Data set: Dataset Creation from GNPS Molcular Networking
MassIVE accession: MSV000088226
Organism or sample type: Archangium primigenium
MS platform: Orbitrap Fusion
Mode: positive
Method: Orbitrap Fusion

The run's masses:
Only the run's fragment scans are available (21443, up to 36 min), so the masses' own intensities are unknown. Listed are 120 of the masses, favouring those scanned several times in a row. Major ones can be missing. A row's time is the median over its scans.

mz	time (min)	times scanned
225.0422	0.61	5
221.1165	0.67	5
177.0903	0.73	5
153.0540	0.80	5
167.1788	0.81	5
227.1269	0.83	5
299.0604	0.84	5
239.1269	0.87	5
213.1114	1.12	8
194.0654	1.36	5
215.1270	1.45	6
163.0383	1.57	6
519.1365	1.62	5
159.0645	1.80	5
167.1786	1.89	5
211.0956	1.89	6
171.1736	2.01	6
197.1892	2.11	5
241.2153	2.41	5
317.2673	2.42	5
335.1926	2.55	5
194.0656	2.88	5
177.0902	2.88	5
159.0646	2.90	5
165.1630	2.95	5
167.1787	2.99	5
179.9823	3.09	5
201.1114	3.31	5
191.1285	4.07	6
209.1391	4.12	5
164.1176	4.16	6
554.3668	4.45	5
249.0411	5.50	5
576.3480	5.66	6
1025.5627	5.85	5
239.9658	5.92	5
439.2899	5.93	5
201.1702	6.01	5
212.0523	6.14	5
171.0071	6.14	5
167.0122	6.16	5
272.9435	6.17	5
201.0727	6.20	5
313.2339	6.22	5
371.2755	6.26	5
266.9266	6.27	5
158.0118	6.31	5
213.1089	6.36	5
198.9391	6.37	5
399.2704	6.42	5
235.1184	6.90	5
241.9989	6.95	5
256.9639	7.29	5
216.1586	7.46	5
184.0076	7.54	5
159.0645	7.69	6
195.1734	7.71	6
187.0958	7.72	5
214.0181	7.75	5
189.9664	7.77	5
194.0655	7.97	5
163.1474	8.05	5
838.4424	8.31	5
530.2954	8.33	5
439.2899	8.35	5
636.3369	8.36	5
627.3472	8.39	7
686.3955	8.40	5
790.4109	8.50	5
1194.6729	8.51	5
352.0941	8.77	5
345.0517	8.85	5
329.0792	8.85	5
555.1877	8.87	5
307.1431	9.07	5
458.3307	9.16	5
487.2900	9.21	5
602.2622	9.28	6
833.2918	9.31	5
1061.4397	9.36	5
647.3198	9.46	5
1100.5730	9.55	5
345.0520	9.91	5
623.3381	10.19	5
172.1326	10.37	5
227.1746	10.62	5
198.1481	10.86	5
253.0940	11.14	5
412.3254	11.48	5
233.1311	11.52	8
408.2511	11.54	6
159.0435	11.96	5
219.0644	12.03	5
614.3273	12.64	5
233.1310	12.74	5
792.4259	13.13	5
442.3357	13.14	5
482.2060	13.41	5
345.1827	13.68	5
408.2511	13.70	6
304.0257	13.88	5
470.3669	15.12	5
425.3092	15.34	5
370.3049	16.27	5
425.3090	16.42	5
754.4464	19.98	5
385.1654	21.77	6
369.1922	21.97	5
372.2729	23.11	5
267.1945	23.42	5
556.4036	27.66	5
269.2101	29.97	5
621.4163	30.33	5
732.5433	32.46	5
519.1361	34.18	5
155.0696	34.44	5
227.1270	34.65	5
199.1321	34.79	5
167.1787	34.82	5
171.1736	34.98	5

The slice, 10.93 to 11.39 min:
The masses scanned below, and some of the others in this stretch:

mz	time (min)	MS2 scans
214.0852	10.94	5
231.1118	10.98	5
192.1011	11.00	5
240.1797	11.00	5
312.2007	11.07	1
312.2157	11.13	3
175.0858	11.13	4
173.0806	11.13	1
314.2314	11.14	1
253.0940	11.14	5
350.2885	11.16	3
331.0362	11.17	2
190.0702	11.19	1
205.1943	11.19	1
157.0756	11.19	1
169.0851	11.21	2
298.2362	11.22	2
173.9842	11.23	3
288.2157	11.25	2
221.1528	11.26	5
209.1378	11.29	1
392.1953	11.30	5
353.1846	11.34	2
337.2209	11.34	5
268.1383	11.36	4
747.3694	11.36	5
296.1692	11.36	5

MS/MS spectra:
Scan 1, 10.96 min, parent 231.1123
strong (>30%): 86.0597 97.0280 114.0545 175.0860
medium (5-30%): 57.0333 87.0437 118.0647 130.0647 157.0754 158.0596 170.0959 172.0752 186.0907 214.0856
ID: Composition C13H15N2O2+; not identified further. (p = 1.00). Class: Indoles and derivatives.
Fragment ions:
  57.0333: C3H5O+
  86.0597: C4H8NO+
  87.0437: C4H7O2+
  97.0280: C5H5O2+
  114.0545: C5H8NO2+
  118.0647: C8H8N+
  130.0647: C9H8N+
  157.0754: C10H9N2+
  158.0596: C10H8NO+
  170.0959: C12H12N+
  172.0752: C11H10NO+
  175.0860: C10H11N2O+
  186.0907: C12H12NO+
  214.0856: C13H12NO2+

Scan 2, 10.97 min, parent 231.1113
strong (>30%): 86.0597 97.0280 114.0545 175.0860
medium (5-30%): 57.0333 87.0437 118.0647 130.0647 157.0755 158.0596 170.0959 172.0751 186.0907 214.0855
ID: Tentatively N-[2-(1H-indol-3-yl)-2-oxoethyl]propanamide, CCC(=O)NCC(=O)c1c[nH]c2ccccc12 or a related isomer (C13H14N2O2, [M+H]+). (p = 0.51).
Chance of each structure for C13H14N2O2 [M+H]+:
  0.27 N-[2-(1H-indol-3-yl)-2-oxoethyl]propanamide, CCC(=O)NCC(=O)c1c[nH]c2ccccc12
  0.73 other
Fragment ions:
  57.0333: C3H5O+
  86.0597: C4H8NO+
  87.0437: C4H7O2+
  97.0280: C5H5O2+
  114.0545: C5H8NO2+
  118.0647: C8H8N+
  130.0647: C9H8N+
  157.0755: C10H9N2+
  158.0596: C10H8NO+
  170.0959: C12H12N+
  172.0751: C11H10NO+
  175.0860: C10H11N2O+
  186.0907: C12H12NO+
  214.0855: C13H12NO2+

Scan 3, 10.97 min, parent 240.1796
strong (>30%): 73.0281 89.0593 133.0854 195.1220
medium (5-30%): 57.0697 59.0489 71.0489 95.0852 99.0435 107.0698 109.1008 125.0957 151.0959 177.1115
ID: Likely formula C10H22O5 ([M+NH4]+, ion C10H26NO5+). (p = 0.97).
Fragment ions:
  57.0697: C4H9+
  59.0489: C3H7O+
  71.0489: C4H7O+
  73.0281: C3H5O2+
  89.0593: C4H9O2+
  95.0852: C7H11+
  99.0435: C5H7O2+
  107.0698: C4H11O3+
  109.1008: C8H13+
  125.0957: C8H13O+
  151.0959: C6H15O4+
  177.1115: C8H17O4+
  195.1220: C8H19O5+

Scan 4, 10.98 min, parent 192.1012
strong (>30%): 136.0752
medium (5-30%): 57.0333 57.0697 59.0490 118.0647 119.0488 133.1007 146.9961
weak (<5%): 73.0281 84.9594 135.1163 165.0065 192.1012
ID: Composition C11H14NO2+; not identified further. (p = 1.00).
Fragment ions:
  57.0333: C3H5O+
  57.0697: C4H9+
  59.0490: C3H7O+
  73.0281: C3H5O2+
  118.0647: C8H8N+
  119.0488: C8H7O+
  133.1007: C10H13+
  136.0752: C8H10NO+
  192.1012: precursor

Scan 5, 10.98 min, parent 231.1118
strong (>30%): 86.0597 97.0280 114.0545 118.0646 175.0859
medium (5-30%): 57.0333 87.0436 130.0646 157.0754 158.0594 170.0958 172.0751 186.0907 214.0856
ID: Composition C13H15N2O2+; not identified further. (p = 1.00).
Fragment ions:
  57.0333: C3H5O+
  86.0597: C4H8NO+
  87.0436: C4H7O2+
  97.0280: C5H5O2+
  114.0545: C5H8NO2+
  118.0646: C8H8N+
  130.0646: C9H8N+
  157.0754: C10H9N2+
  158.0594: C10H8NO+
  170.0958: C12H12N+
  172.0751: C11H10NO+
  175.0859: C10H11N2O+
  186.0907: C12H12NO+
  214.0856: C13H12NO2+

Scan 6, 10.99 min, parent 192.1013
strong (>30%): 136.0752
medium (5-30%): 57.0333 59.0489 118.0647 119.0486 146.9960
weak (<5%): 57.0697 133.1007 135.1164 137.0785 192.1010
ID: Composition C11H14NO2+; not identified further. (p = 1.00).
Fragment ions:
  57.0333: C3H5O+
  57.0697: C4H9+
  59.0489: C3H7O+
  118.0647: C8H8N+
  119.0486: C8H7O+
  133.1007: C10H13+
  136.0752: C8H10NO+
  192.1010: precursor

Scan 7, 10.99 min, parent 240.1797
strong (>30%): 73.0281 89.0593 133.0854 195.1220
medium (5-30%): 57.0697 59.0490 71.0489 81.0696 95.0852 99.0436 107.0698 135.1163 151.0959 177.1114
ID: Likely formula C10H22O5 ([M+NH4]+, ion C10H26NO5+). (p = 0.97).
Fragment ions:
  57.0697: C4H9+
  59.0490: C3H7O+
  71.0489: C4H7O+
  73.0281: C3H5O2+
  81.0696: C6H9+
  89.0593: C4H9O2+
  95.0852: C7H11+
  99.0436: C5H7O2+
  107.0698: C4H11O3+
  151.0959: C6H15O4+
  177.1114: C8H17O4+
  195.1220: C8H19O5+

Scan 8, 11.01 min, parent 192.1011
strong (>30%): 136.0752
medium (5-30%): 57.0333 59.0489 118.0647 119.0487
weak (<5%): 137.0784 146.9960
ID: Composition C11H14NO2+; not identified further. (p = 1.00).
Fragment ions:
  57.0333: C3H5O+
  59.0489: C3H7O+
  118.0647: C8H8N+
  119.0487: C8H7O+
  136.0752: C8H10NO+

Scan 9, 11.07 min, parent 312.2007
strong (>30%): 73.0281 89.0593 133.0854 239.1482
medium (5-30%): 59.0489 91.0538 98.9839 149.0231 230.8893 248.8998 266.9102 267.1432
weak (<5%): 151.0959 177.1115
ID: Likely formula C13H26O7 ([M+NH4]+, ion C13H30NO7+). (p = 0.95).
Fragment ions:
  59.0489: C3H7O+
  73.0281: C3H5O2+
  89.0593: C4H9O2+
  91.0538: C7H7+
  133.0854: C6H13O3+
  151.0959: C6H15O4+
  177.1115: C8H17O4+
  239.1482: C10H23O6+
  267.1432: C11H23O7+

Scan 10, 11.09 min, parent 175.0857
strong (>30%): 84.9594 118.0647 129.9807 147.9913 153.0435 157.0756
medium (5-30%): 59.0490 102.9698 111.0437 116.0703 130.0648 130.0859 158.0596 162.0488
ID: Likely formula C10H10N2O ([M+H]+, ion C10H11N2O+). Much of the strong signal is not assigned to this ion.

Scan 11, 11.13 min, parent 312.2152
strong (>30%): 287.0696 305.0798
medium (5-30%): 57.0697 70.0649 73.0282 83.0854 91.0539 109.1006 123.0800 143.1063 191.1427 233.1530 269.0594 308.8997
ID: Likely formula C17H26O4 ([M+NH4]+, ion C17H30NO4+). Much of the strong signal is not assigned to this ion.

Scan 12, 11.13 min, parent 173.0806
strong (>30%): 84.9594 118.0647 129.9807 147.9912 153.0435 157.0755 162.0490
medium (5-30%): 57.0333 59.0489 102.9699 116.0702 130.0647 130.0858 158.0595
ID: Fragments with one fitting formula: 130.0647 C9H8N+, 118.0647 C8H8N+, 116.0702 C5H10NO2+, 59.0489 C3H7O+, 57.0333 C3H5O+. No confident formula. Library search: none.

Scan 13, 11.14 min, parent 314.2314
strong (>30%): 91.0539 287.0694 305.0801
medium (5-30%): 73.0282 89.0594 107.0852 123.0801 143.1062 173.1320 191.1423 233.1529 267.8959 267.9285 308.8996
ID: Fragments with one fitting formula: 143.1062 C8H15O2+, 123.0801 C8H11O+, 107.0852 C8H11+, 91.0539 C7H7+, 89.0594 C4H9O2+, 73.0282 C3H5O2+. No confident formula. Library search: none.

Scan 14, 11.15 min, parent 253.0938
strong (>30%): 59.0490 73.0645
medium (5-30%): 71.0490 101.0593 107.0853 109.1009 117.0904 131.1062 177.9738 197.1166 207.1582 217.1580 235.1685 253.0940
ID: Fragments with one fitting formula: 131.1062 C7H15O2+, 117.0904 C6H13O2+, 107.0853 C8H11+, 101.0593 C5H9O2+, 73.0645 C4H9O+, 71.0490 C4H7O+, 59.0490 C3H7O+. No confident formula. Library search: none.

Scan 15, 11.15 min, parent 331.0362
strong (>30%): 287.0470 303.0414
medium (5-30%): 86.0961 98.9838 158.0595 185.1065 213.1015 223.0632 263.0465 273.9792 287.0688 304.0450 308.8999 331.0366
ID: Losses from the precursor: CO to 303.0414, CO2 to 287.0470. Fragments with one fitting formula: 86.0961 C5H12N+. No confident formula. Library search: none.

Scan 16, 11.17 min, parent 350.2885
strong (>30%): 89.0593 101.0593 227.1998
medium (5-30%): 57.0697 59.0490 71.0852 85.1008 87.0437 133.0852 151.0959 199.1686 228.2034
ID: Likely formula C18H36O5 ([M+NH4]+, ion C18H40NO5+). (p = 0.91).
Chance of each structure for C18H36O5 [M+NH4]+:
  0.23 2-[2-(2-hydroxyethoxy)ethoxy]ethyl dodecanoate, CCCCCCCCCCCC(=O)OCCOCCOCCO
  0.77 other
Fragment ions:
  57.0697: C4H9+
  59.0490: C3H7O+
  71.0852: C5H11+
  85.1008: C6H13+
  87.0437: C4H7O2+
  101.0593: C5H9O2+
  151.0959: C6H15O4+

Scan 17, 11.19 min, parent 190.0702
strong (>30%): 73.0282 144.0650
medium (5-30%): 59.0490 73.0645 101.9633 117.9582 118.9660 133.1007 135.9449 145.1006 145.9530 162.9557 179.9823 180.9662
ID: Likely formula C7H11NO5 ([M+H]+, ion C7H12NO5+). (p = 0.88).
Fragment ions:
  59.0490: C3H7O+
  73.0282: C3H5O2+
  73.0645: C4H9O+
  144.0650: C6H10NO3+

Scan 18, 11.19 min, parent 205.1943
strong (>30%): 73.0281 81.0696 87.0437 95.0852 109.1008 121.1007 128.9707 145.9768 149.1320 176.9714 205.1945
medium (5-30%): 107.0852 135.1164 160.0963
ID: Composition C15H25+; not identified further. Much of the strong signal is not assigned to this ion.

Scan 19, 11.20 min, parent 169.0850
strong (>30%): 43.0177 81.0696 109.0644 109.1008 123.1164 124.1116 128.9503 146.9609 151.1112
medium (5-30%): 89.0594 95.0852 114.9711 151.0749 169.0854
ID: Likely formula C9H12O3 ([M+H]+, ion C9H13O3+). (p = 0.96).
Fragment ions:
  43.0177: C2H3O+
  81.0696: C6H9+
  89.0594: C4H9O2+
  95.0852: C7H11+
  109.0644: C7H9O+
  151.0749: C9H11O2+
  169.0854: precursor

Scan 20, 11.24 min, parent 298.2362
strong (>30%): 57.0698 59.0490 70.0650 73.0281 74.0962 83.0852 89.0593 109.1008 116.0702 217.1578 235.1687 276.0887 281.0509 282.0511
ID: Composition C17H32NO3+; not identified further. (p = 0.97).
Fragment ions:
  57.0698: C4H9+
  59.0490: C3H7O+
  73.0281: C3H5O2+
  83.0852: C6H11+
  109.1008: C8H13+
  217.1578: C15H21O+
  235.1687: C15H23O2+

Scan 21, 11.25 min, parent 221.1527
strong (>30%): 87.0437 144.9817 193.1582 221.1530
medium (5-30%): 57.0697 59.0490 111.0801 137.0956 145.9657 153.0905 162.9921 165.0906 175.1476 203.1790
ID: Likely formula C14H20O2 ([M+H]+, ion C14H21O2+). (p = 0.90).
Fragment ions:
  57.0697: C4H9+
  59.0490: C3H7O+
  87.0437: C4H7O2+
  111.0801: C7H11O+
  137.0956: C9H13O+
  153.0905: C9H13O2+
  165.0906: C10H13O2+
  175.1476: C13H19+
  193.1582: C13H21O+
  221.1530: precursor

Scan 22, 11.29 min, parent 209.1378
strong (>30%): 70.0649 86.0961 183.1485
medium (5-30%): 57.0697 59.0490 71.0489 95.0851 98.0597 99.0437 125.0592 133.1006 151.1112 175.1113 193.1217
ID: Fragments with one fitting formula: 98.0597 C5H8NO+, 86.0961 C5H12N+, 70.0649 C4H8N+, 59.0490 C3H7O+, 57.0697 C4H9+. No confident formula. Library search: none.

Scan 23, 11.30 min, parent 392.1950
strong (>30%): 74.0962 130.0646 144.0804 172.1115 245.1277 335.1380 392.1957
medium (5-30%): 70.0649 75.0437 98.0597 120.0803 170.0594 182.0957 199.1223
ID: Likely formula C23H25N3O3 ([M+H]+, ion C23H26N3O3+). (p = 0.98).
Fragment ions:
  70.0649: C4H8N+
  74.0962: C4H12N+
  75.0437: C3H7O2+
  98.0597: C5H8NO+
  120.0803: C8H10N+
  130.0646: C9H8N+
  144.0804: C10H10N+
  170.0594: C11H8NO+
  172.1115: C12H14N+
  182.0957: C13H12N+
  199.1223: C13H15N2+
  245.1277: C14H17N2O2+
  335.1380: C20H19N2O3+
  392.1957: precursor

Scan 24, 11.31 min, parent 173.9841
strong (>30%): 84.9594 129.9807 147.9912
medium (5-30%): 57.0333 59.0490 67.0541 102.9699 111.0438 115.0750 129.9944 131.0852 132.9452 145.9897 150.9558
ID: Losses from the precursor: CO2 to 129.9944. No confident formula. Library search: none.

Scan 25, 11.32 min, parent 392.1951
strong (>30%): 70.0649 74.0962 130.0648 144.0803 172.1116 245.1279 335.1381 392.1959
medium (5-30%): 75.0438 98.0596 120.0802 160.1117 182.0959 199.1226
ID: Likely formula C23H25N3O3 ([M+H]+, ion C23H26N3O3+). (p = 0.98).
Fragment ions:
  70.0649: C4H8N+
  74.0962: C4H12N+
  75.0438: C3H7O2+
  98.0596: C5H8NO+
  120.0802: C8H10N+
  130.0648: C9H8N+
  144.0803: C10H10N+
  160.1117: C11H14N+
  172.1116: C12H14N+
  182.0959: C13H12N+
  199.1226: C13H15N2+
  245.1279: C14H17N2O2+
  335.1381: C20H19N2O3+
  392.1959: precursor

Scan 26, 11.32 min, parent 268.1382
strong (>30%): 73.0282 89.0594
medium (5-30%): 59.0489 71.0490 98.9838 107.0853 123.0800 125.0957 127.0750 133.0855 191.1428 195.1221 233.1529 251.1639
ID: Likely formula C10H18O7 ([M+NH4]+, ion C10H22NO7+). (p = 0.94).
Fragment ions:
  59.0489: C3H7O+
  71.0490: C4H7O+
  73.0282: C3H5O2+
  89.0594: C4H9O2+
  107.0853: C8H11+
  123.0800: C8H11O+
  125.0957: C8H13O+
  127.0750: C7H11O2+
  133.0855: C6H13O3+
  195.1221: C8H19O5+

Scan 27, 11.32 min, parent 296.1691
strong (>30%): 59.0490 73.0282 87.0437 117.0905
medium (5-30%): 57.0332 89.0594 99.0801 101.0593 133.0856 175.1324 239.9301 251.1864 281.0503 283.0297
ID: Likely formula C12H22O7 ([M+NH4]+, ion C12H26NO7+). (p = 0.94).
Fragment ions:
  57.0332: C3H5O+
  59.0490: C3H7O+
  73.0282: C3H5O2+
  87.0437: C4H7O2+
  89.0594: C4H9O2+
  99.0801: C6H11O+
  101.0593: C5H9O2+
  117.0905: C6H13O2+
  133.0856: C6H13O3+
  175.1324: C9H19O3+

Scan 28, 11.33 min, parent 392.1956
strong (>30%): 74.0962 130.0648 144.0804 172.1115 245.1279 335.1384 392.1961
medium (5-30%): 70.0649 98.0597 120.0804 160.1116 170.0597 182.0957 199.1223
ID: Likely formula C23H25N3O3 ([M+H]+, ion C23H26N3O3+). (p = 0.98).
Fragment ions:
  70.0649: C4H8N+
  74.0962: C4H12N+
  98.0597: C5H8NO+
  120.0804: C8H10N+
  130.0648: C9H8N+
  144.0804: C10H10N+
  160.1116: C11H14N+
  170.0597: C11H8NO+
  172.1115: C12H14N+
  182.0957: C13H12N+
  199.1223: C13H15N2+
  245.1279: C14H17N2O2+
  335.1384: C20H19N2O3+
  392.1961: precursor

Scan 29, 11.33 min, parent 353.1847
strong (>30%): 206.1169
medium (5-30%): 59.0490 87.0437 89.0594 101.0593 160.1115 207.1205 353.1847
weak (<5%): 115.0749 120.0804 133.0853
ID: Likely formula C21H24N2O3 ([M+H]+, ion C21H25N2O3+). (p = 0.97).
Fragment ions:
  59.0490: C3H7O+
  87.0437: C4H7O2+
  101.0593: C5H9O2+
  115.0749: C6H11O2+
  120.0804: C8H10N+
  160.1115: C11H14N+
  206.1169: C12H16NO2+
  353.1847: precursor

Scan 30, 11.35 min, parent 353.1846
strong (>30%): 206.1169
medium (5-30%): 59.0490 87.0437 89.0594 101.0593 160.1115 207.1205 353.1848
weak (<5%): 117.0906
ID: Likely formula C21H24N2O3 ([M+H]+, ion C21H25N2O3+). (p = 0.97). Class: Carboxylic acids and derivatives.
Fragment ions:
  59.0490: C3H7O+
  87.0437: C4H7O2+
  101.0593: C5H9O2+
  117.0906: C6H13O2+
  160.1115: C11H14N+
  206.1169: C12H16NO2+
  353.1848: precursor

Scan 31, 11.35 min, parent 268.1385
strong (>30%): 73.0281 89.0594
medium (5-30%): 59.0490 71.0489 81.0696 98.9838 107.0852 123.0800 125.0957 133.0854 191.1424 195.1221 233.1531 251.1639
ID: Likely formula C10H18O7 ([M+NH4]+, ion C10H22NO7+). (p = 0.94).
Fragment ions:
  59.0490: C3H7O+
  71.0489: C4H7O+
  73.0281: C3H5O2+
  81.0696: C6H9+
  89.0594: C4H9O2+
  107.0852: C8H11+
  123.0800: C8H11O+
  125.0957: C8H13O+
  133.0854: C6H13O3+
  195.1221: C8H19O5+

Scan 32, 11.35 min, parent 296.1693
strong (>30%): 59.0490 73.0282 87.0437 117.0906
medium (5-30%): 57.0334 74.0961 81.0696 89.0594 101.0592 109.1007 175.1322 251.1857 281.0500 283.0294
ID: Likely formula C12H22O7 ([M+NH4]+, ion C12H26NO7+). (p = 0.94).
Fragment ions:
  57.0334: C3H5O+
  59.0490: C3H7O+
  73.0282: C3H5O2+
  81.0696: C6H9+
  87.0437: C4H7O2+
  89.0594: C4H9O2+
  101.0592: C5H9O2+
  109.1007: C8H13+
  117.0906: C6H13O2+
  175.1322: C9H19O3+

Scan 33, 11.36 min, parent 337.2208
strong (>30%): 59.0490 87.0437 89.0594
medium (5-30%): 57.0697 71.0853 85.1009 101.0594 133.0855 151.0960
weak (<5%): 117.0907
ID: Likely formula C16H32O7 ([M+H]+, ion C16H33O7+). (p = 0.88).
Fragment ions:
  57.0697: C4H9+
  59.0490: C3H7O+
  71.0853: C5H11+
  85.1009: C6H13+
  87.0437: C4H7O2+
  89.0594: C4H9O2+
  101.0594: C5H9O2+
  117.0907: C6H13O2+
  133.0855: C6H13O3+
  151.0960: C6H15O4+

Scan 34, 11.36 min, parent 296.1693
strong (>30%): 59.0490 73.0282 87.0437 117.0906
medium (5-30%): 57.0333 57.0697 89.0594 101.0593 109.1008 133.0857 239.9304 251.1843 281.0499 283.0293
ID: Likely formula C12H22O7 ([M+NH4]+, ion C12H26NO7+). (p = 0.94).
Fragment ions:
  57.0333: C3H5O+
  57.0697: C4H9+
  59.0490: C3H7O+
  73.0282: C3H5O2+
  87.0437: C4H7O2+
  89.0594: C4H9O2+
  101.0593: C5H9O2+
  109.1008: C8H13+
  117.0906: C6H13O2+
  133.0857: C6H13O3+

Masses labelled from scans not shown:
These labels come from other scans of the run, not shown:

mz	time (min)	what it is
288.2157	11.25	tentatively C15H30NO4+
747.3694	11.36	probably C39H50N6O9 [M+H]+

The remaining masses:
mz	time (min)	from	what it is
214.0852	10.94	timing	probably [M+H-NH3]+ of the molecule that gives 231.1118 (tentatively N-[2-(1H-indol-3-yl)-2-oxoethyl]propanamide or an isomer)
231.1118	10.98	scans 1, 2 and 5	tentatively N-[2-(1H-indol-3-yl)-2-oxoethyl]propanamide or an isomer, C13H14N2O2 [M+H]+
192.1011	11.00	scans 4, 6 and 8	C11H14NO2+
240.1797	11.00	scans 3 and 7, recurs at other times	probably C10H22O5 [M+NH4]+ (perhaps background, or a peak's tail)
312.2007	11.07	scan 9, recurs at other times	probably C13H26O7 [M+NH4]+ (perhaps background, or a peak's tail)
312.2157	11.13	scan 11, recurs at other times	probably C17H26O4 [M+NH4]+ (the spectrum may be mixed) (perhaps background, or a peak's tail)
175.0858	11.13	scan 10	probably C10H10N2O [M+H]+ (the spectrum may be mixed)
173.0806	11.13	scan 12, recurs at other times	not assigned (perhaps background, or a peak's tail)
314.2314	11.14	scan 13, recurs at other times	not assigned (perhaps background, or a peak's tail)
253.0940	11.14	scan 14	not assigned
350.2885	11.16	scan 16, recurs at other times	probably C18H36O5 [M+NH4]+ (perhaps background, or a peak's tail)
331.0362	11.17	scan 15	not assigned
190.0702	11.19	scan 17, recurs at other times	probably C7H11NO5 [M+H]+ (perhaps background, or a peak's tail)
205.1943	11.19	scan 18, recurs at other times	probably C15H25+ (the spectrum may be mixed) (perhaps background, or a peak's tail)
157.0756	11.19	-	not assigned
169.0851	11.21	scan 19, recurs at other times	probably C9H12O3 [M+H]+ (perhaps background, or a peak's tail)
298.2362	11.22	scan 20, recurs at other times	C17H32NO3+ (perhaps background, or a peak's tail)
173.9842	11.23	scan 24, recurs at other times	not assigned (perhaps background, or a peak's tail)
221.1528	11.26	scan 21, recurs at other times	probably C14H20O2 [M+H]+ (perhaps background, or a peak's tail)
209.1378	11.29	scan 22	not assigned
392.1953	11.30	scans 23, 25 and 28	probably C23H25N3O3 [M+H]+
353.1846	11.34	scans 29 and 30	probably C21H24N2O3 [M+H]+
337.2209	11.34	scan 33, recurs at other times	probably C16H32O7 [M+H]+ (perhaps background, or a peak's tail)
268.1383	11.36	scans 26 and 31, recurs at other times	probably C10H18O7 [M+NH4]+ (perhaps background, or a peak's tail)
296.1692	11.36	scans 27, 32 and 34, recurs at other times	probably C12H22O7 [M+NH4]+ (perhaps background, or a peak's tail)

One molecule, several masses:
- At 10.98 min, 2 masses probably come from one molecule, tentatively N-[2-(1H-indol-3-yl)-2-oxoethyl]propanamide or an isomer (C13H14N2O2): 231.1118 [M+H]+ and 214.0852 [M+H-NH3]+.